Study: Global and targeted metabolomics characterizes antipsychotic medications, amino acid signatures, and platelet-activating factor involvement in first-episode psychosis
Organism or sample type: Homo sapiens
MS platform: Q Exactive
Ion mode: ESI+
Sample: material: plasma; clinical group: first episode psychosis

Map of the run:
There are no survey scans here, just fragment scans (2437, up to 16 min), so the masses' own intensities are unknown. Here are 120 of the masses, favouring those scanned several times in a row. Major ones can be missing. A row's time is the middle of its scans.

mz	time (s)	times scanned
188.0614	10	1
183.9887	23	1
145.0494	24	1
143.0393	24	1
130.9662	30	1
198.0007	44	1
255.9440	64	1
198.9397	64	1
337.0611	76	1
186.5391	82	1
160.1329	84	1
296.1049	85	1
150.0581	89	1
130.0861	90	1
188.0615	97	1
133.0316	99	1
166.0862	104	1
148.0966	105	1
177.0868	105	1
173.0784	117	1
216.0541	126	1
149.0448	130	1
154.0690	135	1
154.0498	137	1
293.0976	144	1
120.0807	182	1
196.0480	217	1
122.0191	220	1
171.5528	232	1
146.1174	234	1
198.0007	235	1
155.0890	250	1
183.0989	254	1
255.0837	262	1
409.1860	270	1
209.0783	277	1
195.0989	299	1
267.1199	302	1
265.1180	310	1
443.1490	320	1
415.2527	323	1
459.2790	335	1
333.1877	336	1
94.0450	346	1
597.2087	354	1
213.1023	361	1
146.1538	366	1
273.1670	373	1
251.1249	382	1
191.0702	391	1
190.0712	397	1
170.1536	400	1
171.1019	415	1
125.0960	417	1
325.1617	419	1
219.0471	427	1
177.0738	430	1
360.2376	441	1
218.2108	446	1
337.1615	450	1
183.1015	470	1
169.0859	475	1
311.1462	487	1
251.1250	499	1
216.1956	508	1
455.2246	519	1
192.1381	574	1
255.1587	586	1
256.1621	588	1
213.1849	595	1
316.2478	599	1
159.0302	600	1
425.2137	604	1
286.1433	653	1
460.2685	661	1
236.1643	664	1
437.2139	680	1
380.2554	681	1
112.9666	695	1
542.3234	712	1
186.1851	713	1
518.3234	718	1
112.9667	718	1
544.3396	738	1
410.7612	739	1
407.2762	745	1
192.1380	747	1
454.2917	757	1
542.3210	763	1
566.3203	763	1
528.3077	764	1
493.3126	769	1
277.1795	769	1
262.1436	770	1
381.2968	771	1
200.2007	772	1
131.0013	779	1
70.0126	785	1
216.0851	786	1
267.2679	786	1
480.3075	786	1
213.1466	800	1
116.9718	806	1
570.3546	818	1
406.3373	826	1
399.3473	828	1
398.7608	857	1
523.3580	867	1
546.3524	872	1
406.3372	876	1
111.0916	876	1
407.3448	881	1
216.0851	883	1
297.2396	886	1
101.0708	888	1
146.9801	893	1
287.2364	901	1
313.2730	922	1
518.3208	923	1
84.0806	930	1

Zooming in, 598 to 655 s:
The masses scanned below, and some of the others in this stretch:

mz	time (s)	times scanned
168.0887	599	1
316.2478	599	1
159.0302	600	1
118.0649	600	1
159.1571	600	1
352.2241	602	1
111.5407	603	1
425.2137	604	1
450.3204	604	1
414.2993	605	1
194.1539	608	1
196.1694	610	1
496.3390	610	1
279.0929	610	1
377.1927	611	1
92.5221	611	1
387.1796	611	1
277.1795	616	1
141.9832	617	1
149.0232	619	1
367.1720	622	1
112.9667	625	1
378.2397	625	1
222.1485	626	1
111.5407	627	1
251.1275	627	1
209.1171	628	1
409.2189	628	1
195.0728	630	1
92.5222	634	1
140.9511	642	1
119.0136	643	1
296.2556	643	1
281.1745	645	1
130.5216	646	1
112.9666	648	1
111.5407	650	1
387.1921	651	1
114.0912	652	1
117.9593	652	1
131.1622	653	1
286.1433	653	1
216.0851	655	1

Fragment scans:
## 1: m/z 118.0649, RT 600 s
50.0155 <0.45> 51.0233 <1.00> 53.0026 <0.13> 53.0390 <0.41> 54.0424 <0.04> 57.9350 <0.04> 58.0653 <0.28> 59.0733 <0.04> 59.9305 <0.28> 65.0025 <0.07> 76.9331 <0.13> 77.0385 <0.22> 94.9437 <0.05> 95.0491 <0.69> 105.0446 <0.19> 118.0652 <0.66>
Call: Ion formula C8H8N+; adduct and structure open. Estimated probability 0.99.

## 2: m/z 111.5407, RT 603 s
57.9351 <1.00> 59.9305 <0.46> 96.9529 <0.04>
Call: Likely inorganic or metal-containing ion. Estimated probability 0.65.

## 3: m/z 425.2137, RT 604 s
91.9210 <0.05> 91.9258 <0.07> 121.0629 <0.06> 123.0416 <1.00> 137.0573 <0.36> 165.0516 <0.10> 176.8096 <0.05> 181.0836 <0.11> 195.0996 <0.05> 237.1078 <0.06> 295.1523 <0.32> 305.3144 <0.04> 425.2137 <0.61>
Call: Ion formula probably C20H34NaO8+. This spectrum alone may not be enough to confirm it. Estimated probability 0.68.

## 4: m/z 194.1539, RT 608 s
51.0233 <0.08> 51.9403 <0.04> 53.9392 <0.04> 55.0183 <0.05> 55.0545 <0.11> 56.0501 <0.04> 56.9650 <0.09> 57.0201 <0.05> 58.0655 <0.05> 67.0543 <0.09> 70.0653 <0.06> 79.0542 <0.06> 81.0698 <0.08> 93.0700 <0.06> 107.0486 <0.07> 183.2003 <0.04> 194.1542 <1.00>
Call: Assigned product ions: 107.0486 C7H7O+, 81.0698 C6H9+, 70.0653 C4H8N+, 67.0543 C5H7+, 55.0545 C4H7+, 51.0233 C4H3+. Ion formula C12H20NO+; adduct and structure open. Estimated probability 0.94.

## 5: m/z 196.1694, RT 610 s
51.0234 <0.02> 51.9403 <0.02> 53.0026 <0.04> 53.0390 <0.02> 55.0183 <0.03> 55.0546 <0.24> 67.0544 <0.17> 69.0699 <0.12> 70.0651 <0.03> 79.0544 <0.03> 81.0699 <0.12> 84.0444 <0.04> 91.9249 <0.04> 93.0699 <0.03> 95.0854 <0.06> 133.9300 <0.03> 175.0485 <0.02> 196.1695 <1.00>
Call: C12H22NO+; most likely C12H21NO as [M+H]+. No structure assigned. Estimated probability 0.73.
Ranked candidates for C12H21NO [M+H]+: 0.16 5-[(E)-oct-1-enyl]pyrrolidin-2-one, CCCCCCC=CC1CCC(=O)N1; 0.84 not listed

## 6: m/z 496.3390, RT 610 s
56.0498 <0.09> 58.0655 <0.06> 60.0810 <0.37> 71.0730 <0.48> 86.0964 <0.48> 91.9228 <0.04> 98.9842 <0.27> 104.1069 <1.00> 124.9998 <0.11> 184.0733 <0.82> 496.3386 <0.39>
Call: Level 3: LPC 16:0 | C24H50NO7P | [M+H]+. The spectrum gives chain length, not branching or attachment site.

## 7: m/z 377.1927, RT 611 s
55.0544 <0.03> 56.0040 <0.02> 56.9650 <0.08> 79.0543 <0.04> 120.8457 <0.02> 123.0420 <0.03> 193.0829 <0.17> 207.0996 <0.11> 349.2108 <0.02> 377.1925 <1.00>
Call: Assigned ions: 207.0996 C10H16NaO3+, 193.0829 C9H14NaO3+. Ion formula probably C19H30NaO6+. Estimated probability 0.85.
Ranked candidates for C19H30O6 [M+Na]+: 0.16 C=C(C)C(=O)OCC1(CC)COC(C(C)(C)COC(=O)C(=C)C)OC1; 0.05 C=CC(=O)OCC1(CC)COC(C(C)(CC)COC(=O)C(=C)C)OC1; 0.04 C=C(C)C(=O)OCC1(CC)CCOC(C(C)(C)COC(=O)C(=C)C)O1; 0.04 2-(4-heptylphenoxy)-6-(hydroxymethyl)oxane-3,4,5-triol, CCCCCCCc1ccc(OC2OC(CO)C(O)C(O)C2O)cc1; 0.03 C=C(C)C(=O)OCC(C)(C)C1OCC(CC)(C(C)C(=C)C(=O)O)CO1; 0.68 not listed

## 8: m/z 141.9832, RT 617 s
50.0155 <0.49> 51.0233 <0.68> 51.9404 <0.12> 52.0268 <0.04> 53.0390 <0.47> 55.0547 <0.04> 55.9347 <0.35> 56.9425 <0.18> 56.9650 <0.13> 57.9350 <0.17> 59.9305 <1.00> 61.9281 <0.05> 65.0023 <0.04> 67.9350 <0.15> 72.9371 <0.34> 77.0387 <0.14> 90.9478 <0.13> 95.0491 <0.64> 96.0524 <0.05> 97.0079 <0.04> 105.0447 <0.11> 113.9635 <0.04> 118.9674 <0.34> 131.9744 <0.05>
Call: Formula: undetermined. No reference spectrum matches.

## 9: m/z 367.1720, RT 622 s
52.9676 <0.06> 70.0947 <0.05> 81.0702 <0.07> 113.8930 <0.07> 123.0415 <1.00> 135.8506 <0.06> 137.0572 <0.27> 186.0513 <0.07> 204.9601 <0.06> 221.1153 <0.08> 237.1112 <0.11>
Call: Fragment formulas: 137.0572 C6H10NaO2+, 123.0415 C5H8NaO2+. Ion formula probably C17H28NaO7+. Estimated probability 0.66.

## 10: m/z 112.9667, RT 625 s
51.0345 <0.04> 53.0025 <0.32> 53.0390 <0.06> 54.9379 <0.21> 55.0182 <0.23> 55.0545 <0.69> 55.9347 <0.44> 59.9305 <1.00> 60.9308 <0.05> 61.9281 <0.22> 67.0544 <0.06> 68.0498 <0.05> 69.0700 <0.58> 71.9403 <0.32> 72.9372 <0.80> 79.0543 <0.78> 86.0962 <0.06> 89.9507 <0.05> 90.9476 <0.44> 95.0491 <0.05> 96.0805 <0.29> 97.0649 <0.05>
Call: Formula: undetermined. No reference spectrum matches.

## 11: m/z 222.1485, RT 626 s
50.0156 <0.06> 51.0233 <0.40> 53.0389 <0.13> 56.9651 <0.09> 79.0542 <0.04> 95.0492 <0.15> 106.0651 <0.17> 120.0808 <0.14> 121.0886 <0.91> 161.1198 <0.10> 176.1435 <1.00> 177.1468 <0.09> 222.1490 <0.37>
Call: Ion formula C13H20NO2+; adduct and structure open. Estimated probability 1.00.

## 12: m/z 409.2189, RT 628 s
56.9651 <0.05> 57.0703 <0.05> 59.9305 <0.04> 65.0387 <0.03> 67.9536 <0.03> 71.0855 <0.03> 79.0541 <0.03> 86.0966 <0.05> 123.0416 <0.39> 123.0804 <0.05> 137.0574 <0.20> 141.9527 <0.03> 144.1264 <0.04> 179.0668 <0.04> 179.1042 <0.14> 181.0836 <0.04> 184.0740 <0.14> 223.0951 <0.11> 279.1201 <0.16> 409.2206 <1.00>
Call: Low-mass fragments fit 123.0804 C8H11O+, 86.0966 C5H12N+, 79.0541 C6H7+, 65.0387 C5H5+, 57.0703 C4H9+. Formula: undetermined. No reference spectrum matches.

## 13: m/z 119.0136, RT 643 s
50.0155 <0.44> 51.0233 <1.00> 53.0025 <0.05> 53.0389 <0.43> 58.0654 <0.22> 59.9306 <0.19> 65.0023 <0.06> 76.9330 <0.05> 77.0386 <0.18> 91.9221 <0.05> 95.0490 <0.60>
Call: Low-mass fragments fit 53.0389 C4H5+. Formula: undetermined. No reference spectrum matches.

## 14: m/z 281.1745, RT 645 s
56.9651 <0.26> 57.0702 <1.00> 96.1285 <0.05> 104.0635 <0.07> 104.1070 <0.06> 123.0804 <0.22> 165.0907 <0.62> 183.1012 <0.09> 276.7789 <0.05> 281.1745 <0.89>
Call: Fragments: 183.1012 C10H15O3+, 165.0907 C10H13O2+, 123.0804 C8H11O+, 57.0702 C4H9+. Ion formula C16H25O4+; adduct and structure open. Estimated probability 0.99.

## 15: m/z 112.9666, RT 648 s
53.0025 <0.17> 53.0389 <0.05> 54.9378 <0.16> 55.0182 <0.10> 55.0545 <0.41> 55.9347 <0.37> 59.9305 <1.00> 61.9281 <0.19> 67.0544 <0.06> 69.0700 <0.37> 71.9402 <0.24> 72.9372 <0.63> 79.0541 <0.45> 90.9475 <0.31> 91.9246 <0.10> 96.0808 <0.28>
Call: Formula: undetermined. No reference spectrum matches.

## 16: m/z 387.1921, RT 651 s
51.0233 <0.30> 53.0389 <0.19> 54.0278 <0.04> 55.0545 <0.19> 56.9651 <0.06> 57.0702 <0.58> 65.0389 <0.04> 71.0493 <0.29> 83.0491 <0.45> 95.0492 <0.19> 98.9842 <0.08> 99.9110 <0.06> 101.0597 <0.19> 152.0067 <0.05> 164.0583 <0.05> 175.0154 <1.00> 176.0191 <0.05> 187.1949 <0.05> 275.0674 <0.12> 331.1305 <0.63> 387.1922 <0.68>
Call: Precursor loses C4H8 to 331.1305. Ion formula probably C21H27N2O5+. Estimated probability 0.75.

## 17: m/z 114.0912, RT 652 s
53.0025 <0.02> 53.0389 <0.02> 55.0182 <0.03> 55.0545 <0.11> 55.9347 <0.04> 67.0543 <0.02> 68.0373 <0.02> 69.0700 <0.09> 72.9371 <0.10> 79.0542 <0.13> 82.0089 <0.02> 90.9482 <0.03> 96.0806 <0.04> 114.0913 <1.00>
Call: Precursor loses H2O to 96.0806, H2O + NH3 to 79.0542, CH3NO to 69.0700, C3H9N to 55.0182. [M+H]+ of C6H11NO; best candidate, uncertain: Caprolactam, OC1=NCCCCC1. Estimated probability 0.58.
Ranked candidates: 0.58 Caprolactam, OC1=NCCCCC1 as [M+H]+; 0.04 Aminocaproic acid, NCCCCCC(=O)O as [M+H-H2O]+; 0.38 not listed

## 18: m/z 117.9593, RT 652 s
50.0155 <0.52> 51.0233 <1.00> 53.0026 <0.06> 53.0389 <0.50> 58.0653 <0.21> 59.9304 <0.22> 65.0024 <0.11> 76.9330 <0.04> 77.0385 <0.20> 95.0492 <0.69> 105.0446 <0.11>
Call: Formula: undetermined. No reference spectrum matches.

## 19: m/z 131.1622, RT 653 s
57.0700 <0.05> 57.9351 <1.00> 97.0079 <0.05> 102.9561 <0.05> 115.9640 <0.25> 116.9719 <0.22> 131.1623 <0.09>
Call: Likely inorganic or metal-containing ion. Estimated probability 0.80.

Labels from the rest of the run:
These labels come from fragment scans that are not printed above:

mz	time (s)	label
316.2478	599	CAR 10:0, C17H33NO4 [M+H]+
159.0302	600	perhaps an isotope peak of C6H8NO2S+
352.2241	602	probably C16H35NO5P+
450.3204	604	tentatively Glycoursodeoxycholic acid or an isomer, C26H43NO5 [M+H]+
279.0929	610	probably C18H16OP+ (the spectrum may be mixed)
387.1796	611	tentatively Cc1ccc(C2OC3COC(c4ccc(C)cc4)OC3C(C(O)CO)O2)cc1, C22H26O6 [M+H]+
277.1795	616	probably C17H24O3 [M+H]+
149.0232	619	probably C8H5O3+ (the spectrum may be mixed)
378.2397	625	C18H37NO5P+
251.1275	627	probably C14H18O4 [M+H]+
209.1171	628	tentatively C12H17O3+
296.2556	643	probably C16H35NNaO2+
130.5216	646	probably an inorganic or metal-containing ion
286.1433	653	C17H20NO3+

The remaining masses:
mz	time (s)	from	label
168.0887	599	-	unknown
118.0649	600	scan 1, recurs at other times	C8H8N+ (perhaps background, or a peak's tail)
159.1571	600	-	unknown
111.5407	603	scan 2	probably an inorganic or metal-containing ion
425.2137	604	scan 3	tentatively C20H34NaO8+
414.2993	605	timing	probably [M+H-2H2O]+ of the molecule that gives 450.3204 (tentatively Glycoursodeoxycholic acid or an isomer)
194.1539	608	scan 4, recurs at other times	C12H20NO+ (perhaps background, or a peak's tail)
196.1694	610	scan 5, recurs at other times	probably C12H21NO [M+H]+ (perhaps background, or a peak's tail)
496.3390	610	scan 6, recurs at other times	LPC 16:0, C24H50NO7P [M+H]+ (perhaps background, or a peak's tail)
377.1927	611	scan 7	tentatively C19H30NaO6+
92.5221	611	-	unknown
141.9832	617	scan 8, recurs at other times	unknown (perhaps background, or a peak's tail)
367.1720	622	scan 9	tentatively C17H28NaO7+
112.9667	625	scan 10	unknown
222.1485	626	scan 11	C13H20NO2+
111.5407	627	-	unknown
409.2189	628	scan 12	unknown
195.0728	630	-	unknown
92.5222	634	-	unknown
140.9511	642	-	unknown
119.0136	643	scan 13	unknown
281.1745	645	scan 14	C16H25O4+
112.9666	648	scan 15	unknown
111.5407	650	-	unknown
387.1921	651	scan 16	tentatively C21H27N2O5+
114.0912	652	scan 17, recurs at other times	tentatively Caprolactam, C6H11NO [M+H]+, usually a lab contaminant (perhaps background, or a peak's tail)
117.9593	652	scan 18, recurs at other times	unknown (perhaps background, or a peak's tail)
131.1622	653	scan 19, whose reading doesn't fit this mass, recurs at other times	unknown (perhaps background, or a peak's tail)
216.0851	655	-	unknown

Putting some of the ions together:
- At 604 s, 2 masses probably come from one molecule, tentatively Glycoursodeoxycholic acid or an isomer (C26H43NO5): 450.3204 [M+H]+ and 414.2993 [M+H-2H2O]+.